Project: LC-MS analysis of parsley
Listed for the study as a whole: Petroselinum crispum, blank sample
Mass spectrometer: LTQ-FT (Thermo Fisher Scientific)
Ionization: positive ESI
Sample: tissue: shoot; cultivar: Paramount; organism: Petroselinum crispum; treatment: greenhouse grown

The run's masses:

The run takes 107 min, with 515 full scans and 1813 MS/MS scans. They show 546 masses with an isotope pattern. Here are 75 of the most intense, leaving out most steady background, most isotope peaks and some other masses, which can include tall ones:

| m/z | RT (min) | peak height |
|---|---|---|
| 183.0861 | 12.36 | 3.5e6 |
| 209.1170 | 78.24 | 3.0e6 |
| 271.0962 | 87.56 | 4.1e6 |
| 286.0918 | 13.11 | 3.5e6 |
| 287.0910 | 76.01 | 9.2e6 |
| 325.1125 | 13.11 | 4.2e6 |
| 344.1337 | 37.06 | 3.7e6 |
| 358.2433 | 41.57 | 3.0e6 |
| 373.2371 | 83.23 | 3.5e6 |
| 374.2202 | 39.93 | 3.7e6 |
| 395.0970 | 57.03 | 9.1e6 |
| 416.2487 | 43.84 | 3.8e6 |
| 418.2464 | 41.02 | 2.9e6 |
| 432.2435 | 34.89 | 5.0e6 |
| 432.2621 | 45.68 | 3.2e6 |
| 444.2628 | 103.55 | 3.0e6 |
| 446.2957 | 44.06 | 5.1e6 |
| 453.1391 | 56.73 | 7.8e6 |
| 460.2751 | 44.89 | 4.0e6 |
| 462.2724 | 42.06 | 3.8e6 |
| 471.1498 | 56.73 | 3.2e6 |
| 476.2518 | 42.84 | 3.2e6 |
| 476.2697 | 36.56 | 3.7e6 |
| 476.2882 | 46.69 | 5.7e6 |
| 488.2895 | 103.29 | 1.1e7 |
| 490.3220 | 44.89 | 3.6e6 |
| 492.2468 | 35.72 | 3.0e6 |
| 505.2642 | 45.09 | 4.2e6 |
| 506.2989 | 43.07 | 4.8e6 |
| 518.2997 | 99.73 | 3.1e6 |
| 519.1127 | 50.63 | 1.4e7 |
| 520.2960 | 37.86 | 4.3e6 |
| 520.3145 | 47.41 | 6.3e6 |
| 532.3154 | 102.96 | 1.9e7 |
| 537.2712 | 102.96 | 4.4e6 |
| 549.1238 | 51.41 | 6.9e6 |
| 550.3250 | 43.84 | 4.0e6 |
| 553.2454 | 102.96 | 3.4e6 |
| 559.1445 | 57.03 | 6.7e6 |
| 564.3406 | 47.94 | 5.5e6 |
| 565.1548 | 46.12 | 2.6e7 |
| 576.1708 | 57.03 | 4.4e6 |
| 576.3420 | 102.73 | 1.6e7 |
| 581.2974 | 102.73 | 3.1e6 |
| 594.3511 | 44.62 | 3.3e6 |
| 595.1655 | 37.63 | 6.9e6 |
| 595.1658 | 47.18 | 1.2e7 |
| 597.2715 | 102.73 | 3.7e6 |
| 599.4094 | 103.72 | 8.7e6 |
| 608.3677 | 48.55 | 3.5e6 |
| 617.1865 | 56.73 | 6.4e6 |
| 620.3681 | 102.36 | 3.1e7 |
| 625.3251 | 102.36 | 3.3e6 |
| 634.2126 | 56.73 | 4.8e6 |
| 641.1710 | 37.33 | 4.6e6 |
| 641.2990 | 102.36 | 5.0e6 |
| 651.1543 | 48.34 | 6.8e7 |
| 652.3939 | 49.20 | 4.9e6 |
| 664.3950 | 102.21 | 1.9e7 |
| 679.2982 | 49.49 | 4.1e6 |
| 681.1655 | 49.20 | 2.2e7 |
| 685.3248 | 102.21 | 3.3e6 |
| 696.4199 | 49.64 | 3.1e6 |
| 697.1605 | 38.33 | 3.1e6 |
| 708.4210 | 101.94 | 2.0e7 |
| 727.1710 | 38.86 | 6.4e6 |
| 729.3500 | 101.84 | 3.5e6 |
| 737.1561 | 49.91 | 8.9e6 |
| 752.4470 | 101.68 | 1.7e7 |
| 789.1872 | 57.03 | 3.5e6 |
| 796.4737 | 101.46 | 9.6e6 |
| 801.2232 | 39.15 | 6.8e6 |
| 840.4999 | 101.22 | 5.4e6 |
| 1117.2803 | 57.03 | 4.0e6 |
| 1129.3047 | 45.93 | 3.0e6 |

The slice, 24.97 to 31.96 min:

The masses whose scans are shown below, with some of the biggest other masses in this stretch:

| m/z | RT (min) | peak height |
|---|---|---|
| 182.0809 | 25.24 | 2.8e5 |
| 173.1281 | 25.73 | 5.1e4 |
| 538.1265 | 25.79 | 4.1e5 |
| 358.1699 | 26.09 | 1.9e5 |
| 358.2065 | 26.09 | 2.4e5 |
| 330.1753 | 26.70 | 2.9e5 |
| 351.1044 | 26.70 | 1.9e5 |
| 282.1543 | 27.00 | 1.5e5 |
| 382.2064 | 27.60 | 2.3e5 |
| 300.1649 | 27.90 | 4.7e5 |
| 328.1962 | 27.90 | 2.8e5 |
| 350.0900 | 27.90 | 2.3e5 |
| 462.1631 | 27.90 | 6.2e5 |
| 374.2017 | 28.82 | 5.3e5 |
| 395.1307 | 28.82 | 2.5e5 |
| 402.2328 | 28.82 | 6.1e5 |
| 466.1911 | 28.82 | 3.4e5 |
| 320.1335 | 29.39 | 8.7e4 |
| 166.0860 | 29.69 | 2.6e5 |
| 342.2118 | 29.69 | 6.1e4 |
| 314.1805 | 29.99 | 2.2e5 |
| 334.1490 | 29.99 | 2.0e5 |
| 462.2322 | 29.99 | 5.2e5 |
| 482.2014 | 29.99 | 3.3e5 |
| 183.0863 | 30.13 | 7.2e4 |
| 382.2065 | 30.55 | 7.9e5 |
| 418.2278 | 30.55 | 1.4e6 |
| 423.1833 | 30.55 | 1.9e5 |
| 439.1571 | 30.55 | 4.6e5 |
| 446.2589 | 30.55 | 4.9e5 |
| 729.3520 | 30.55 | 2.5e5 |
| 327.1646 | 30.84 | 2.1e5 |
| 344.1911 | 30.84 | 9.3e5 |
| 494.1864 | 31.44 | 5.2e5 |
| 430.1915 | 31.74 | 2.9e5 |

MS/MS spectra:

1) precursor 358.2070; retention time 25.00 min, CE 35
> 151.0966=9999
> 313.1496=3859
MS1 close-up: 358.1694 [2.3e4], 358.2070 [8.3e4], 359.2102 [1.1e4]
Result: Precursor loses C2H7N to 313.1496. Ranked ion formulas (unconfirmed): C14H32NO9+ 0.83. Under C14H32NO9+: fragment formulas: 313.1496 C12H25O9+, 151.0966 C6H15O4+. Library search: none.

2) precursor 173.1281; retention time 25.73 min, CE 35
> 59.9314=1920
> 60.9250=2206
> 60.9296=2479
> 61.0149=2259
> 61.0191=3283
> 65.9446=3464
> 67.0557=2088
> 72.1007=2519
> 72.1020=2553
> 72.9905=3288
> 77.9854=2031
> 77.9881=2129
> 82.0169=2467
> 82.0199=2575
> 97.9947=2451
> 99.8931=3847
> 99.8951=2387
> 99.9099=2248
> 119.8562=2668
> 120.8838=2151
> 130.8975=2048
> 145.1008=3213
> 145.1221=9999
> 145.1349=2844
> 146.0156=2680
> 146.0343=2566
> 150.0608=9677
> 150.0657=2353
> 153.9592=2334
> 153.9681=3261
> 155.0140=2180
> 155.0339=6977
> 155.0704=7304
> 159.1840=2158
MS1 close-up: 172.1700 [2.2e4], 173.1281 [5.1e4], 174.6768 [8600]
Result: Tentative composition C8H17N2O2+. Much of the strong signal is not assigned to this ion.

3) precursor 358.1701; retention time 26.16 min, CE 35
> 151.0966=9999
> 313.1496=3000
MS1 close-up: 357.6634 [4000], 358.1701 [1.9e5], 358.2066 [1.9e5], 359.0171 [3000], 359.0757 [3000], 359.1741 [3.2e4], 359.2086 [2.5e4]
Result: Precursor loses CH3NO to 313.1496. Ranked ion formulas (unconfirmed): C13H28NO10+ 0.91. Under C13H28NO10+: peaks explained: 313.1496 C12H25O9+, 151.0966 C6H15O4+. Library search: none. The spectrum may be mixed.

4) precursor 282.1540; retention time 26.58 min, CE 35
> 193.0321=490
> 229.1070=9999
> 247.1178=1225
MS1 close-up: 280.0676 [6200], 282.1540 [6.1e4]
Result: Ion formula C11H24NO7+; adduct and structure open. Confidence 0.99.
Peak formulas, by exact mass:
  229.1070 C11H17O5+
  247.1178 C11H19O6+

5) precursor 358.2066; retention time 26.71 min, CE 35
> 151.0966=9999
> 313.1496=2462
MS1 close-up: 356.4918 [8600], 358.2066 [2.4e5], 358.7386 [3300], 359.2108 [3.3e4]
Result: Precursor loses C2H7N to 313.1496. Ranked ion formulas (unconfirmed): C14H32NO9+ 0.59. Under C14H32NO9+: fragment formulas: 313.1496 C12H25O9+, 151.0966 C6H15O4+. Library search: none.

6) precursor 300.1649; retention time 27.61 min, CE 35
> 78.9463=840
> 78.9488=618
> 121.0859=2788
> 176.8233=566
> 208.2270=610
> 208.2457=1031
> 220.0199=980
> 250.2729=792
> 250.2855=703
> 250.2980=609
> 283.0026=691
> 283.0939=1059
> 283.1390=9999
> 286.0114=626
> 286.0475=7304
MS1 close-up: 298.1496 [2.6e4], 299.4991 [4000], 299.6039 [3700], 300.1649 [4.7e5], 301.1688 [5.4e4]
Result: Precursor loses NH3 to 283.1390. Formula: undetermined. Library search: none.

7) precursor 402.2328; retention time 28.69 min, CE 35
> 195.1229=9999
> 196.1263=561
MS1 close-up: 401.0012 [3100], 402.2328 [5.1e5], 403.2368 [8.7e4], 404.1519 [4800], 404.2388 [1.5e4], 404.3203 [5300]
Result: Ranked ion formulas (unconfirmed): C16H36NO10+ 0.80. The first would be C16H32O10 as [M+NH4]+. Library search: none.

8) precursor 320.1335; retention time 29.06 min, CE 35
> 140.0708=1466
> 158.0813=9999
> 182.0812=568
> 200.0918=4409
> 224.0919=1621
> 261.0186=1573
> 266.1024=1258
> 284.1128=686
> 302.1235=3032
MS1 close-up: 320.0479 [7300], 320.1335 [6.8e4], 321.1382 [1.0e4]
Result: Tentative composition C13H22NO8+. Confidence 0.79.
Peak formulas, by exact mass:
  140.0708 C7H10NO2+
  158.0813 C7H12NO3+
  182.0812 C9H12NO3+
  200.0918 C9H14NO4+
  224.0919 C11H14NO4+
  266.1024 C13H16NO5+
  284.1128 C13H18NO6+
  302.1235 C13H20NO7+

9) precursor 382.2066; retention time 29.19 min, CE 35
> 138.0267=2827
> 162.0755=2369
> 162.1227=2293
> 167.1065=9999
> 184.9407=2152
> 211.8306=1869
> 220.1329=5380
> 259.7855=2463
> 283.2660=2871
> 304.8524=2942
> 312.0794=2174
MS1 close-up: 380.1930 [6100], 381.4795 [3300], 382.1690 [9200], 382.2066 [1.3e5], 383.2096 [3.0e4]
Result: Ranked ion formulas (unconfirmed): C16H32NO9+ 0.25. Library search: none.

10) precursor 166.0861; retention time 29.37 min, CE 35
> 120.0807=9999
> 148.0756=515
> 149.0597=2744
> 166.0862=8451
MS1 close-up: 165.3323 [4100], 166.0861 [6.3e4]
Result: Ion formula C9H12NO2+; adduct and structure open. Confidence 1.00.
Peak formulas, by exact mass:
  120.0807 C8H10N+
  148.0756 C9H10NO+
  149.0597 C9H9O2+
  166.0862 precursor

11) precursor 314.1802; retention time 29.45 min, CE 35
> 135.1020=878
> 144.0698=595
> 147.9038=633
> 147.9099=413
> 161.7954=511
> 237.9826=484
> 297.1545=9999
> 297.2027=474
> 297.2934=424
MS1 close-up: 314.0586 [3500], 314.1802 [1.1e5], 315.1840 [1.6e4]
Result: Precursor loses NH3 to 297.1545. Ranked ion formulas (unconfirmed): C12H28NO8+ 0.40. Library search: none.

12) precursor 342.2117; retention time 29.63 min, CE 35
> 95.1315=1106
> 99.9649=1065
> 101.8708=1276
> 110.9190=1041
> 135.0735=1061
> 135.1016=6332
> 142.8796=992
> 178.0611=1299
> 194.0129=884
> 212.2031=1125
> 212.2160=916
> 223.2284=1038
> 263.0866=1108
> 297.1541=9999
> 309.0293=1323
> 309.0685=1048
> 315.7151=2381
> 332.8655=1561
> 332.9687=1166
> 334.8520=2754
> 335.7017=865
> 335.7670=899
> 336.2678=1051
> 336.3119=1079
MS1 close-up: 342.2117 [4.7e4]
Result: Precursor loses C2H7N to 297.1541. Formula: undetermined. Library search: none.

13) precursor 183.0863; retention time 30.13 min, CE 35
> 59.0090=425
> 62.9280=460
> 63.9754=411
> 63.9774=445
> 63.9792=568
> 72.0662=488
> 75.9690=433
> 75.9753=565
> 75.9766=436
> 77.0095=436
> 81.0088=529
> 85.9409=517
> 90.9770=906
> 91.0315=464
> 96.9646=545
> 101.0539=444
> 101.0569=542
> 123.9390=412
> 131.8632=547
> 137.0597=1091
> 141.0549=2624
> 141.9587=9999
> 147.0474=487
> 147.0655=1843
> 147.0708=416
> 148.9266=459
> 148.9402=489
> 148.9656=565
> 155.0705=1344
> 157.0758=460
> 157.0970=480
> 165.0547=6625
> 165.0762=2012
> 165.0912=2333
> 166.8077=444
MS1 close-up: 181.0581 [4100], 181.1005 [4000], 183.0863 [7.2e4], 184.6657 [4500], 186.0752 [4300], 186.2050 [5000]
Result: Tentative composition C6H15O6+. Much of the strong signal is not assigned to this ion.

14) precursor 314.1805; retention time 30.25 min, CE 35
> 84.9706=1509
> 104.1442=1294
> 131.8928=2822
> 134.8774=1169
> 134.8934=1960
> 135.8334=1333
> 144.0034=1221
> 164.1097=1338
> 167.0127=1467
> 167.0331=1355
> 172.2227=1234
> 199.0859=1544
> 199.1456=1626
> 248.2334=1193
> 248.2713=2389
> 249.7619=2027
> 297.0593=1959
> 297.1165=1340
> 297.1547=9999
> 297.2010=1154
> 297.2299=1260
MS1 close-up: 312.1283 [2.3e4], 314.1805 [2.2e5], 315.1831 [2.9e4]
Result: Precursor loses NH3 to 297.1547. Ranked ion formulas (unconfirmed): C12H28NO8+ 0.31. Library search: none.

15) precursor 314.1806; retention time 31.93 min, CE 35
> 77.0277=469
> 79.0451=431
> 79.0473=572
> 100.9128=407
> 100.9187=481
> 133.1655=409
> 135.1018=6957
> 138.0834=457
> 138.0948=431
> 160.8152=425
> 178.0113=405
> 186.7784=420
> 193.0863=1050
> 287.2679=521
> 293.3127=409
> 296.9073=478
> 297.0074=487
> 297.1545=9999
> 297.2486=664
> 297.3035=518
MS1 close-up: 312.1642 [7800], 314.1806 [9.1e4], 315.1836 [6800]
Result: Precursor loses NH3 to 297.1545. Ranked ion formulas (unconfirmed): C12H28NO8+ 0.42. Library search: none.

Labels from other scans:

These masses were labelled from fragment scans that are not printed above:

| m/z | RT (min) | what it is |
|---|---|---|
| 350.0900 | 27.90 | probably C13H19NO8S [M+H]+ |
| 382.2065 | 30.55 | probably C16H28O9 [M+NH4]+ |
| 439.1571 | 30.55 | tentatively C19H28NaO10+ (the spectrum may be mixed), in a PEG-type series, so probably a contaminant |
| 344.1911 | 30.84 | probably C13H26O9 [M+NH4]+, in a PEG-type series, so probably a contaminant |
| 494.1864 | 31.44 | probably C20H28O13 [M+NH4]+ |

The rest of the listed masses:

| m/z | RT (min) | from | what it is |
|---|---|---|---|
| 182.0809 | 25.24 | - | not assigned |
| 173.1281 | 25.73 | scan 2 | tentatively C8H17N2O2+ (the spectrum may be mixed) |
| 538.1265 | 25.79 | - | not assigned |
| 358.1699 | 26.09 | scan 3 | not assigned |
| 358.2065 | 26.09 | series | probably an ethoxylated polymer, in a series 44.026 Da apart in neutral mass |
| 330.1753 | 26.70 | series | probably an ethoxylated polymer, in a series 44.026 Da apart in neutral mass |
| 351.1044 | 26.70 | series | probably an ethoxylated polymer, in a series 44.026 Da apart in neutral mass |
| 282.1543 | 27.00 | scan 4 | C11H24NO7+ |
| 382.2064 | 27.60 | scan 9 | not assigned |
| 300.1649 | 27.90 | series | probably an ethoxylated polymer, in a series 44.026 Da apart in neutral mass |
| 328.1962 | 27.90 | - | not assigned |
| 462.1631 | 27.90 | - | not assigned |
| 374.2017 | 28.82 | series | probably an ethoxylated polymer, in a series 44.026 Da apart in neutral mass |
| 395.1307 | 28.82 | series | probably an ethoxylated polymer, in a series 44.026 Da apart in neutral mass |
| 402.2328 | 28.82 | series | probably an ethoxylated polymer, in a series 44.026 Da apart in neutral mass |
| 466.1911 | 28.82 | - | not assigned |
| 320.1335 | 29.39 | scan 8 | tentatively C13H22NO8+ |
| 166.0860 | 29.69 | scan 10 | C9H12NO2+ |
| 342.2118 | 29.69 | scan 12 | not assigned |
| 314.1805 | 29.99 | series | probably an ethoxylated polymer, in a series 44.026 Da apart in neutral mass |
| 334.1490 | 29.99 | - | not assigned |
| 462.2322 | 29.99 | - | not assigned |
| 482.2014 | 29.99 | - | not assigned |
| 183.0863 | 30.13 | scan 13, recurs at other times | tentatively C6H15O6+ (the spectrum may be mixed) (perhaps background, or a peak's tail) |
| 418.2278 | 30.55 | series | probably an ethoxylated polymer, in a series 44.026 Da apart in neutral mass |
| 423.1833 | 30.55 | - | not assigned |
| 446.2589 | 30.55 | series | probably an ethoxylated polymer, in a series 44.026 Da apart in neutral mass |
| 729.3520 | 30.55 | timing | probably [2M+H]+ of the molecule that gives 382.2065 (C16H28O9) |
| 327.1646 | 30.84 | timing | probably [M+H]+ of the molecule that gives 344.1911 (C13H26O9), in a PEG-type series, so probably a contaminant |
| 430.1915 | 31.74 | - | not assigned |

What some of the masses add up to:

- At 30.55 min, 2 masses probably come from one molecule, C16H28O9: 382.2065 [M+NH4]+ and 729.3520 [2M+H]+.
- At 30.84 min, 2 masses probably come from one molecule, C13H26O9, in a PEG-type series, so probably a contaminant: 344.1911 [M+NH4]+ and 327.1646 [M+H]+.